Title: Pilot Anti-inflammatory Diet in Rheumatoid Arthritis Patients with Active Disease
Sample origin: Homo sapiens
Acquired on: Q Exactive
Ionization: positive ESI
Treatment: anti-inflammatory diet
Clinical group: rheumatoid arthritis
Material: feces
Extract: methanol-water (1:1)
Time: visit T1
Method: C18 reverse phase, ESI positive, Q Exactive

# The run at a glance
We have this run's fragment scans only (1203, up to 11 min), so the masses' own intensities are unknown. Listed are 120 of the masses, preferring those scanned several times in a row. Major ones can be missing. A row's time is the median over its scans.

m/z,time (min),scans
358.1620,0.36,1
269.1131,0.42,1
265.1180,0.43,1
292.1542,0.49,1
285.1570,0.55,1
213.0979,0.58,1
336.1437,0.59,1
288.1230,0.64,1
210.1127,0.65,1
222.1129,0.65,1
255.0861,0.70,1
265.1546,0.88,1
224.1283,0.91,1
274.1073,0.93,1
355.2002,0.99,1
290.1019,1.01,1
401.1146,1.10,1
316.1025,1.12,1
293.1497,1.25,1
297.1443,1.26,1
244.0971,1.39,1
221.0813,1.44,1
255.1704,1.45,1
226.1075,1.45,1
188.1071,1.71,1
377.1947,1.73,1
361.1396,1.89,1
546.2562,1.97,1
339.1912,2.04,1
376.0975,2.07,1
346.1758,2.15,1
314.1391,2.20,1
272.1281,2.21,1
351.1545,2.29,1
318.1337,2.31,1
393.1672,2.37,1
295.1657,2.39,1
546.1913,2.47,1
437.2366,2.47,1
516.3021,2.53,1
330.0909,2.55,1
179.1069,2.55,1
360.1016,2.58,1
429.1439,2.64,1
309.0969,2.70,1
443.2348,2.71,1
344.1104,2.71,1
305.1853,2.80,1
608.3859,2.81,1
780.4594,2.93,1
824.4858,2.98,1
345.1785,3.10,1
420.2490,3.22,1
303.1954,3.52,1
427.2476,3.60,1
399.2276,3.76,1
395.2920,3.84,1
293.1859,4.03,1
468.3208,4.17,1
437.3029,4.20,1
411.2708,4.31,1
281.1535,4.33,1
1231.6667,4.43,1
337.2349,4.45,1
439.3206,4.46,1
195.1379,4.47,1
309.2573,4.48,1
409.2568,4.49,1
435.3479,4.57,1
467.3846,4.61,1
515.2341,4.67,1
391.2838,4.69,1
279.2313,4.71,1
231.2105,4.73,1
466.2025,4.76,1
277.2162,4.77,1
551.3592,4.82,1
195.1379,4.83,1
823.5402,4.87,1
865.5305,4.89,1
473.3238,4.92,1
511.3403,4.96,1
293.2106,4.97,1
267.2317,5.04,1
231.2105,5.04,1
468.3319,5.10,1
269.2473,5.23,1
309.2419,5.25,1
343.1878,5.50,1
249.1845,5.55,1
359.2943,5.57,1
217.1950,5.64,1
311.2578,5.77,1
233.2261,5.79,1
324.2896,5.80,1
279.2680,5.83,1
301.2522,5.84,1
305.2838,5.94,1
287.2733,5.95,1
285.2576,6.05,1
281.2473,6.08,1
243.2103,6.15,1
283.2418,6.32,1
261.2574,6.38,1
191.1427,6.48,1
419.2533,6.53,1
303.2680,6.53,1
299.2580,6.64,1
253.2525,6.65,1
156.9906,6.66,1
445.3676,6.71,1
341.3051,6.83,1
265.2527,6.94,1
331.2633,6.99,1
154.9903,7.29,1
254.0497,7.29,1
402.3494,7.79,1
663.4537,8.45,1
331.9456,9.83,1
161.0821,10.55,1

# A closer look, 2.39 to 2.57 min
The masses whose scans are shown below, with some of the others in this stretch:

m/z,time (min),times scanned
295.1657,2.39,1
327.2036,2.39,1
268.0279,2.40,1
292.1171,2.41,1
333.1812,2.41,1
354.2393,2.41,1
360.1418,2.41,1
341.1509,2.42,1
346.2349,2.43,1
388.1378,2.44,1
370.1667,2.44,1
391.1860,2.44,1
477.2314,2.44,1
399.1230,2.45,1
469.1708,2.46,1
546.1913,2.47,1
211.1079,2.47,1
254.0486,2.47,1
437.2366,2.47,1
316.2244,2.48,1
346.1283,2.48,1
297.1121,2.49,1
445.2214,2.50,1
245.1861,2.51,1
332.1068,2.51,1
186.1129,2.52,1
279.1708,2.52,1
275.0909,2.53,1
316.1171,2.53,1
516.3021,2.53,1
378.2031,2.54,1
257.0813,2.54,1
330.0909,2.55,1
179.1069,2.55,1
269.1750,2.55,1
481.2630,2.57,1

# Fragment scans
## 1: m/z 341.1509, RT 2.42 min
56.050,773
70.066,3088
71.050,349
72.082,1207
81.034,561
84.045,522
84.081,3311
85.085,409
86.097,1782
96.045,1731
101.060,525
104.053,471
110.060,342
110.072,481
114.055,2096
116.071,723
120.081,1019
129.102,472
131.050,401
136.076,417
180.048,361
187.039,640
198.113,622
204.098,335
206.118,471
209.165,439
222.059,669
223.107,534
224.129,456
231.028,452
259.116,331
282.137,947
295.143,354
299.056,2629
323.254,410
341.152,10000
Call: Small ions: 136.076 C8H10NO+, 120.081 C8H10N+, 116.071 C5H10NO2+, 114.055 C5H8NO2+, 110.072 C5H8N3+, 110.060 C6H8NO+, 101.060 C5H9O2+, 96.045 C5H6NO+, 86.097 C5H12N+, 84.081 C5H10N+, 84.045 C4H6NO+, 81.034 C5H5O+, 72.082 C4H10N+, 71.050 C4H7O+, 70.066 C4H8N+.

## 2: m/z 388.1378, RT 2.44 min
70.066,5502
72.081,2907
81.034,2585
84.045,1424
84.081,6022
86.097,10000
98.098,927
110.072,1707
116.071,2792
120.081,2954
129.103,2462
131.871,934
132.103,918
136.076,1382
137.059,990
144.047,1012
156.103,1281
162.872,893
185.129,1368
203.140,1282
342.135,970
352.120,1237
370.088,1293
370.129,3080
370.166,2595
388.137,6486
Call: Formula candidates: C19H19N5NaO3+ 0.11. Mass differences fit H2O to 370.129. Small ions: 156.103 C8H14NO2+, 132.103 C6H14NO2+, 129.103 C6H13N2O+, 120.081 C8H10N+, 116.071 C5H10NO2+, 110.072 C5H8N3+, 86.097 C5H12N+, 84.081 C5H10N+, 84.045 C4H6NO+, 81.034 C5H5O+, 72.081 C4H10N+, 70.066 C4H8N+.

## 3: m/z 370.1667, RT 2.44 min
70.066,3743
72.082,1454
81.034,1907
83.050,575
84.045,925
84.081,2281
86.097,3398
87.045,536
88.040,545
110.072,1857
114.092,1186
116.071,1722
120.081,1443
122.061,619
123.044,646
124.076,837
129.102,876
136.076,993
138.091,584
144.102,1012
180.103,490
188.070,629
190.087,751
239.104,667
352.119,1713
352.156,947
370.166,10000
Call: Mass differences fit H2O to 352.156. Small ions: 144.102 C7H14NO2+, 136.076 C8H10NO+, 124.076 C7H10NO+, 123.044 C7H7O2+, 122.061 C7H8NO+, 120.081 C8H10N+, 116.071 C5H10NO2+, 114.092 C6H12NO+, 110.072 C5H8N3+, 88.040 C3H6NO2+, 87.045 C4H7O2+, 86.097 C5H12N+, 84.081 C5H10N+, 84.045 C4H6NO+, 81.034 C5H5O+, 72.082 C4H10N+, 70.066 C4H8N+.

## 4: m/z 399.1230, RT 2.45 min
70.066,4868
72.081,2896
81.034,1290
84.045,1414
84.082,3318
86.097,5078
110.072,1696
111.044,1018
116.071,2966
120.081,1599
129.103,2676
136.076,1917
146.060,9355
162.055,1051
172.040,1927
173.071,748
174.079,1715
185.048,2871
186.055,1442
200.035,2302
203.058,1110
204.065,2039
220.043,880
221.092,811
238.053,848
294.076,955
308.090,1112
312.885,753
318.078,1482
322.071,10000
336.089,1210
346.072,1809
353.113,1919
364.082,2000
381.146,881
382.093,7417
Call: Small ions: 129.103 C6H13N2O+, 120.081 C8H10N+, 116.071 C5H10NO2+, 111.044 C6H7O2+, 110.072 C5H8N3+, 86.097 C5H12N+, 84.082 C5H10N+, 84.045 C4H6NO+, 81.034 C5H5O+, 72.081 C4H10N+, 70.066 C4H8N+.

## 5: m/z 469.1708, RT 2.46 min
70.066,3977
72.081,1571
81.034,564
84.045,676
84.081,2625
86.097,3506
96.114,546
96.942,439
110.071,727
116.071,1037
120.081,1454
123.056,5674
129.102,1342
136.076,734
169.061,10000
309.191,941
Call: Small ions: 169.061 C7H9N2O3+, 123.056 C6H7N2O+, 120.081 C8H10N+, 116.071 C5H10NO2+, 110.071 C5H8N3+, 86.097 C5H12N+, 84.081 C5H10N+, 84.045 C4H6NO+, 81.034 C5H5O+, 72.081 C4H10N+, 70.066 C4H8N+.

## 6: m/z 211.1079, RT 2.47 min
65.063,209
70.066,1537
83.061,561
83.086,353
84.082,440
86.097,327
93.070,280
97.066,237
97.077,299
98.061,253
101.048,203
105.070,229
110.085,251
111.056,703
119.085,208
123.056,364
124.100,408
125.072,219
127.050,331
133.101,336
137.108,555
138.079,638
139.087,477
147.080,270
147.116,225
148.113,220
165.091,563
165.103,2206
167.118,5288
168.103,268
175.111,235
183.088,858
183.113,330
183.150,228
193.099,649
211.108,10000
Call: Composition C10H15N2O3+; not identified further. Estimated probability 0.96.
Peak assignments: m/z 211.108 precursor | m/z 183.113 C9H15N2O2+ loss of CO | m/z 168.103 C9H14NO2+ loss of HNCO | m/z 167.118 C9H15N2O+ loss of CO2 | m/z 165.103 C9H13N2O+ loss of CH2O2 | m/z 139.087 C7H11N2O+ loss of C3H4O2 | m/z 138.079 C7H10N2O+• | m/z 137.108 C8H13N2+ loss of C2H2O3 | m/z 127.050 C5H7N2O2+ loss of C5H8O | m/z 125.072 C6H9N2O+ loss of C4H6O2 | m/z 123.056 C6H7N2O+ loss of C4H8O2 | m/z 111.056 C5H7N2O+ | m/z 105.070 C8H9+ | m/z 98.061 C5H8NO+ | m/z 97.077 C5H9N2+ | m/z 97.066 C6H9O+ | m/z 93.070 C7H9+ | m/z 86.097 C5H12N+ | m/z 84.082 C5H10N+ | m/z 83.086 C6H11+ | m/z 83.061 C4H7N2+ | m/z 70.066 C4H8N+

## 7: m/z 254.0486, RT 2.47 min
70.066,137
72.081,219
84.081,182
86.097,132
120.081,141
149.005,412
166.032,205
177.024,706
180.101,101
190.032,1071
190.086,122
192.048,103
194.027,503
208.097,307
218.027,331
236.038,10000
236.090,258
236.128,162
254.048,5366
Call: Ion C11H12NO4S+, likely [M+H]+ of C11H11NO4S; structure open. Estimated probability 0.74.
Peak assignments: m/z 254.048 precursor | m/z 236.038 C11H10NO3S+ loss of H2O | m/z 194.027 C9H8NO2S+ loss of C2H4O2 | m/z 190.032 C10H8NOS+ loss of CH2O2 + H2O | m/z 149.005 C8H5OS+

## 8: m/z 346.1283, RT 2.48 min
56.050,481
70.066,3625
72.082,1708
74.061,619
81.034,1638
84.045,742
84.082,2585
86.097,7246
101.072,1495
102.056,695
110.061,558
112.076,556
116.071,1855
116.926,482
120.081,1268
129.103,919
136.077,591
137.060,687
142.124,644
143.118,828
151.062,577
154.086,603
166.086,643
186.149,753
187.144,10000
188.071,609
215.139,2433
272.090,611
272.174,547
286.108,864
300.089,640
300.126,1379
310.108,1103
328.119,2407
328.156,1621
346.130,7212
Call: Mass differences fit H2O to 328.119, 2 H2O to 310.108. Small ions: 151.062 C6H7N4O+, 143.118 C7H15N2O+, 136.077 C8H10NO+, 129.103 C6H13N2O+, 120.081 C8H10N+, 116.071 C5H10NO2+, 112.076 C6H10NO+, 102.056 C4H8NO2+, 86.097 C5H12N+, 84.082 C5H10N+, 84.045 C4H6NO+, 74.061 C3H8NO+, 70.066 C4H8N+.

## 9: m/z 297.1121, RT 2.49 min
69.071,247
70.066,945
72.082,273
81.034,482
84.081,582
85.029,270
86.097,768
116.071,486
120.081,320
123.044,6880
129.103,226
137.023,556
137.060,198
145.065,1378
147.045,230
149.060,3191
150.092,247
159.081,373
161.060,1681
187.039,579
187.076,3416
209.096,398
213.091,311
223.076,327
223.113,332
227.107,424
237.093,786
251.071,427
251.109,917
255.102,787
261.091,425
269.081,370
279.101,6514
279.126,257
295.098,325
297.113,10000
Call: The ion is best explained as C18H17O4+.
Peak assignments: m/z 297.113 precursor | m/z 279.101 C18H15O3+ loss of H2O | m/z 269.081 C16H13O4+ loss of C2H4 | m/z 261.091 C18H13O2+ loss of 2 H2O | m/z 255.102 C16H15O3+ loss of C2H2O | m/z 251.071 C16H11O3+ loss of C2H6O | m/z 227.107 C15H15O2+ loss of C3H2O2 | m/z 223.113 C16H15O+ loss of C2H2O3 | m/z 223.076 C15H11O2+ loss of C3H6O2 | m/z 213.091 C14H13O2+ loss of C4H4O2 | m/z 209.096 C15H13O+ loss of C3H4O3 | m/z 187.076 C12H11O2+ | m/z 187.039 C11H7O3+ | m/z 161.060 C10H9O2+ | m/z 159.081 C11H11O+ | m/z 149.060 C9H9O2+ | m/z 145.065 C10H9O+ | m/z 137.023 C7H5O3+ | m/z 123.044 C7H7O2+ | m/z 81.034 C5H5O+

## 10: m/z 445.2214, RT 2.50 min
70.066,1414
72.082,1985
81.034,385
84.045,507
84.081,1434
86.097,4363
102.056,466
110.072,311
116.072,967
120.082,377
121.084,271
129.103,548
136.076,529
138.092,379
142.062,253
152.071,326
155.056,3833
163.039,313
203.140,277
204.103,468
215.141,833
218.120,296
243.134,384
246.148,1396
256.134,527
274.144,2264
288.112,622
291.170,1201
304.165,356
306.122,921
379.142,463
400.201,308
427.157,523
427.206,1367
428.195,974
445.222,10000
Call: Formula candidates: C24H30N4NaO3+ 0.09. Mass differences fit NH3 to 428.195. Small ions: 152.071 C8H10NO2+, 138.092 C8H12NO+, 136.076 C8H10NO+, 129.103 C6H13N2O+, 120.082 C8H10N+, 116.072 C5H10NO2+, 102.056 C4H8NO2+, 86.097 C5H12N+, 84.081 C5H10N+, 84.045 C4H6NO+, 81.034 C5H5O+, 72.082 C4H10N+, 70.066 C4H8N+.

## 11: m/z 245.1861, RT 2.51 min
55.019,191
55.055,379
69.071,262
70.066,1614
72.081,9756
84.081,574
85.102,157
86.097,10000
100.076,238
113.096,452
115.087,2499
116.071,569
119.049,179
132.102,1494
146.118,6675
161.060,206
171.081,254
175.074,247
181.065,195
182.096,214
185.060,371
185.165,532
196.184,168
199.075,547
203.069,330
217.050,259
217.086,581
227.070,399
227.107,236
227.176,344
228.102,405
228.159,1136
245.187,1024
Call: Ion C12H25N2O3+, likely [M+H]+ of C12H24N2O3; structure open. Estimated probability 0.97. Class: Carboxylic acids and derivatives.
Peak assignments: m/z 245.187 precursor | m/z 228.159 C12H22NO3+ loss of NH3 | m/z 185.165 C10H21N2O+ loss of C2H4O2 | m/z 146.118 C7H16NO2+ loss of C5H9NO | m/z 132.102 C6H14NO2+ | m/z 116.071 C5H10NO2+ | m/z 115.087 C5H11N2O+ | m/z 113.096 C7H13O+ | m/z 86.097 C5H12N+ | m/z 84.081 C5H10N+ | m/z 72.081 C4H10N+ | m/z 70.066 C4H8N+

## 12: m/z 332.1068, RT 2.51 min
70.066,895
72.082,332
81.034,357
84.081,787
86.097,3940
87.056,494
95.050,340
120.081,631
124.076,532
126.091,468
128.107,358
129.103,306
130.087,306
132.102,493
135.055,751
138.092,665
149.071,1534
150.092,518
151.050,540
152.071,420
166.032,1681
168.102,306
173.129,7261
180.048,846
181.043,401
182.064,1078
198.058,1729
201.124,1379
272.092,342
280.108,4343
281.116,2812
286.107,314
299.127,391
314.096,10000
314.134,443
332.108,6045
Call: Ion C16H18N3O3S+, likely [M+H]+ of C16H17N3O3S; structure open. Estimated probability 0.94. Class: Benzimidazoles.
Peak assignments: m/z 332.108 precursor | m/z 314.096 C16H16N3O2S+ loss of H2O | m/z 281.116 C16H15N3O2+• | m/z 280.108 C16H14N3O2+ | m/z 198.058 C9H12NO2S+ | m/z 182.064 C9H12NOS+ | m/z 181.043 C8H9N2OS+ | m/z 180.048 C9H10NOS+ | m/z 166.032 C8H8NOS+ | m/z 152.071 C8H10NO2+ | m/z 151.050 C7H7N2O2+ | m/z 150.092 C9H12NO+ | m/z 149.071 C8H9N2O+ | m/z 138.092 C8H12NO+ | m/z 135.055 C7H7N2O+ | m/z 126.091 C7H12NO+ | m/z 124.076 C7H10NO+ | m/z 120.081 C8H10N+ | m/z 87.056 C3H7N2O+ | m/z 86.097 C5H12N+ | m/z 84.081 C5H10N+ | m/z 70.066 C4H8N+
Chance of each structure for C16H17N3O3S [M+H]+: COc1ccc2nc(SCc3[nH]cc(C)c(=O)c3CO)[nH]c2c1 (in silico), p=0.15 | COc1ccc2nc(S(=O)Cc3[nH]cc(C)c(=O)c3C)[nH]c2c1, p=0.11 | none of these, p=0.74

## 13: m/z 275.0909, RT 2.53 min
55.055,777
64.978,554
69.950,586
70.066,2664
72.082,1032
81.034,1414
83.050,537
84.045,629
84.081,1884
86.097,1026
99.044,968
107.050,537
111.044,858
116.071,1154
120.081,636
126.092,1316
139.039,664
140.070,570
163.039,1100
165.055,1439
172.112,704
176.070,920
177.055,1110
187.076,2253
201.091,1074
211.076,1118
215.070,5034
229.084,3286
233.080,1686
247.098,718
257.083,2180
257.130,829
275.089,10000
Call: Mass differences fit C2H2O to 233.080, C2H4O2 to 215.070, CH2O2 + H2O to 211.076, C2H2O3 to 201.091. Small ions: 139.039 C7H7O3+, 126.092 C7H12NO+, 120.081 C8H10N+, 116.071 C5H10NO2+, 111.044 C6H7O2+, 107.050 C7H7O+, 99.044 C5H7O2+, 86.097 C5H12N+, 84.081 C5H10N+, 83.050 C5H7O+, 81.034 C5H5O+, 72.082 C4H10N+, 70.066 C4H8N+, 55.055 C4H7+.

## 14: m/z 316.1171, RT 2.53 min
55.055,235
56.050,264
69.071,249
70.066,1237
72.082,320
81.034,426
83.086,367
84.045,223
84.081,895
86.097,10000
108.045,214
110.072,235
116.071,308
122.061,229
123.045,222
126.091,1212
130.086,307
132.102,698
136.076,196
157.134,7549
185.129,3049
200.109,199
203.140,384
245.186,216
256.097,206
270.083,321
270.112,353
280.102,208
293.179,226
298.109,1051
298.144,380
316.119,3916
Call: Ion formula probably C17H18NO5+. This ion alone may not settle the call. Estimated probability 0.78.
Peak assignments: m/z 316.119 precursor | m/z 298.109 C17H16NO4+ loss of H2O | m/z 126.091 C7H12NO+ | m/z 86.097 C5H12N+ | m/z 84.081 C5H10N+ | m/z 81.034 C5H5O+ | m/z 70.066 C4H8N+

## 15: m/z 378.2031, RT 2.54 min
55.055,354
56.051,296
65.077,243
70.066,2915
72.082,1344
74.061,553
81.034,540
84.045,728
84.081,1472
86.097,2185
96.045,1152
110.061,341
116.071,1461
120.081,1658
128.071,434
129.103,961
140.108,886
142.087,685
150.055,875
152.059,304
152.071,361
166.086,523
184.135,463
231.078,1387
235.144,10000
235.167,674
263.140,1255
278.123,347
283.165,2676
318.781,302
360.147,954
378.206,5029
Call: Small ions: 142.087 C7H12NO2+, 140.108 C8H14NO+, 129.103 C6H13N2O+, 120.081 C8H10N+, 116.071 C5H10NO2+, 96.045 C5H6NO+, 86.097 C5H12N+, 84.081 C5H10N+, 84.045 C4H6NO+, 81.034 C5H5O+, 74.061 C3H8NO+, 70.066 C4H8N+.

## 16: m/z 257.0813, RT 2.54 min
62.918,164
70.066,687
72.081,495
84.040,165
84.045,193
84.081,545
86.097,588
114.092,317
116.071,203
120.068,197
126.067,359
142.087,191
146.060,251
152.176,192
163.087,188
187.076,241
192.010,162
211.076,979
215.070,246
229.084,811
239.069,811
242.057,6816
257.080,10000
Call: Mass differences fit CH2O2 to 211.076. Small ions: 126.067 C5H8N3O+, 86.097 C5H12N+, 84.081 C5H10N+, 72.081 C4H10N+, 70.066 C4H8N+.

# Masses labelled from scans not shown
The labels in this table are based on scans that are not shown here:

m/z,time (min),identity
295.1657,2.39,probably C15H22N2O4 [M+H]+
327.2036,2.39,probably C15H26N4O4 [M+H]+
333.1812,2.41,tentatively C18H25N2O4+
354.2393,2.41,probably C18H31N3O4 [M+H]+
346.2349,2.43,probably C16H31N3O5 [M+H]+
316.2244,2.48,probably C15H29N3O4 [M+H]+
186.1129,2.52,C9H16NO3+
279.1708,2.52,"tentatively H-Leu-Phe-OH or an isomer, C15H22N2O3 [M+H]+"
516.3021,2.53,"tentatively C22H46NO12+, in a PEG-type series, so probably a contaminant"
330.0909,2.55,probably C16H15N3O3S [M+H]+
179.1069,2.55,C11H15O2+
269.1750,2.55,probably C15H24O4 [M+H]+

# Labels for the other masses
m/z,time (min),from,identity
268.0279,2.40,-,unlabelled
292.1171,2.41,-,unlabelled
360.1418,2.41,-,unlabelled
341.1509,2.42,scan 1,unlabelled
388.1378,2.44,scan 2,unlabelled
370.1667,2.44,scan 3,unlabelled
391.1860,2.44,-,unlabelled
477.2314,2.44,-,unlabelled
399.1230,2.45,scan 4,unlabelled
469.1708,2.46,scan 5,unlabelled
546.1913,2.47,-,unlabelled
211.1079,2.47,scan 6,C10H15N2O3+
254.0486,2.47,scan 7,probably C11H11NO4S [M+H]+
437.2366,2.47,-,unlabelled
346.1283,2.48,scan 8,unlabelled
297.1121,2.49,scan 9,C18H17O4+
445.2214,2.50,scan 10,unlabelled
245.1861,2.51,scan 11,probably C12H24N2O3 [M+H]+
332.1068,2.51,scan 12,probably C16H17N3O3S [M+H]+
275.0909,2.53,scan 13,unlabelled
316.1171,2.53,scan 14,tentatively C17H18NO5+
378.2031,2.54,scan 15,unlabelled
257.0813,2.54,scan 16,unlabelled
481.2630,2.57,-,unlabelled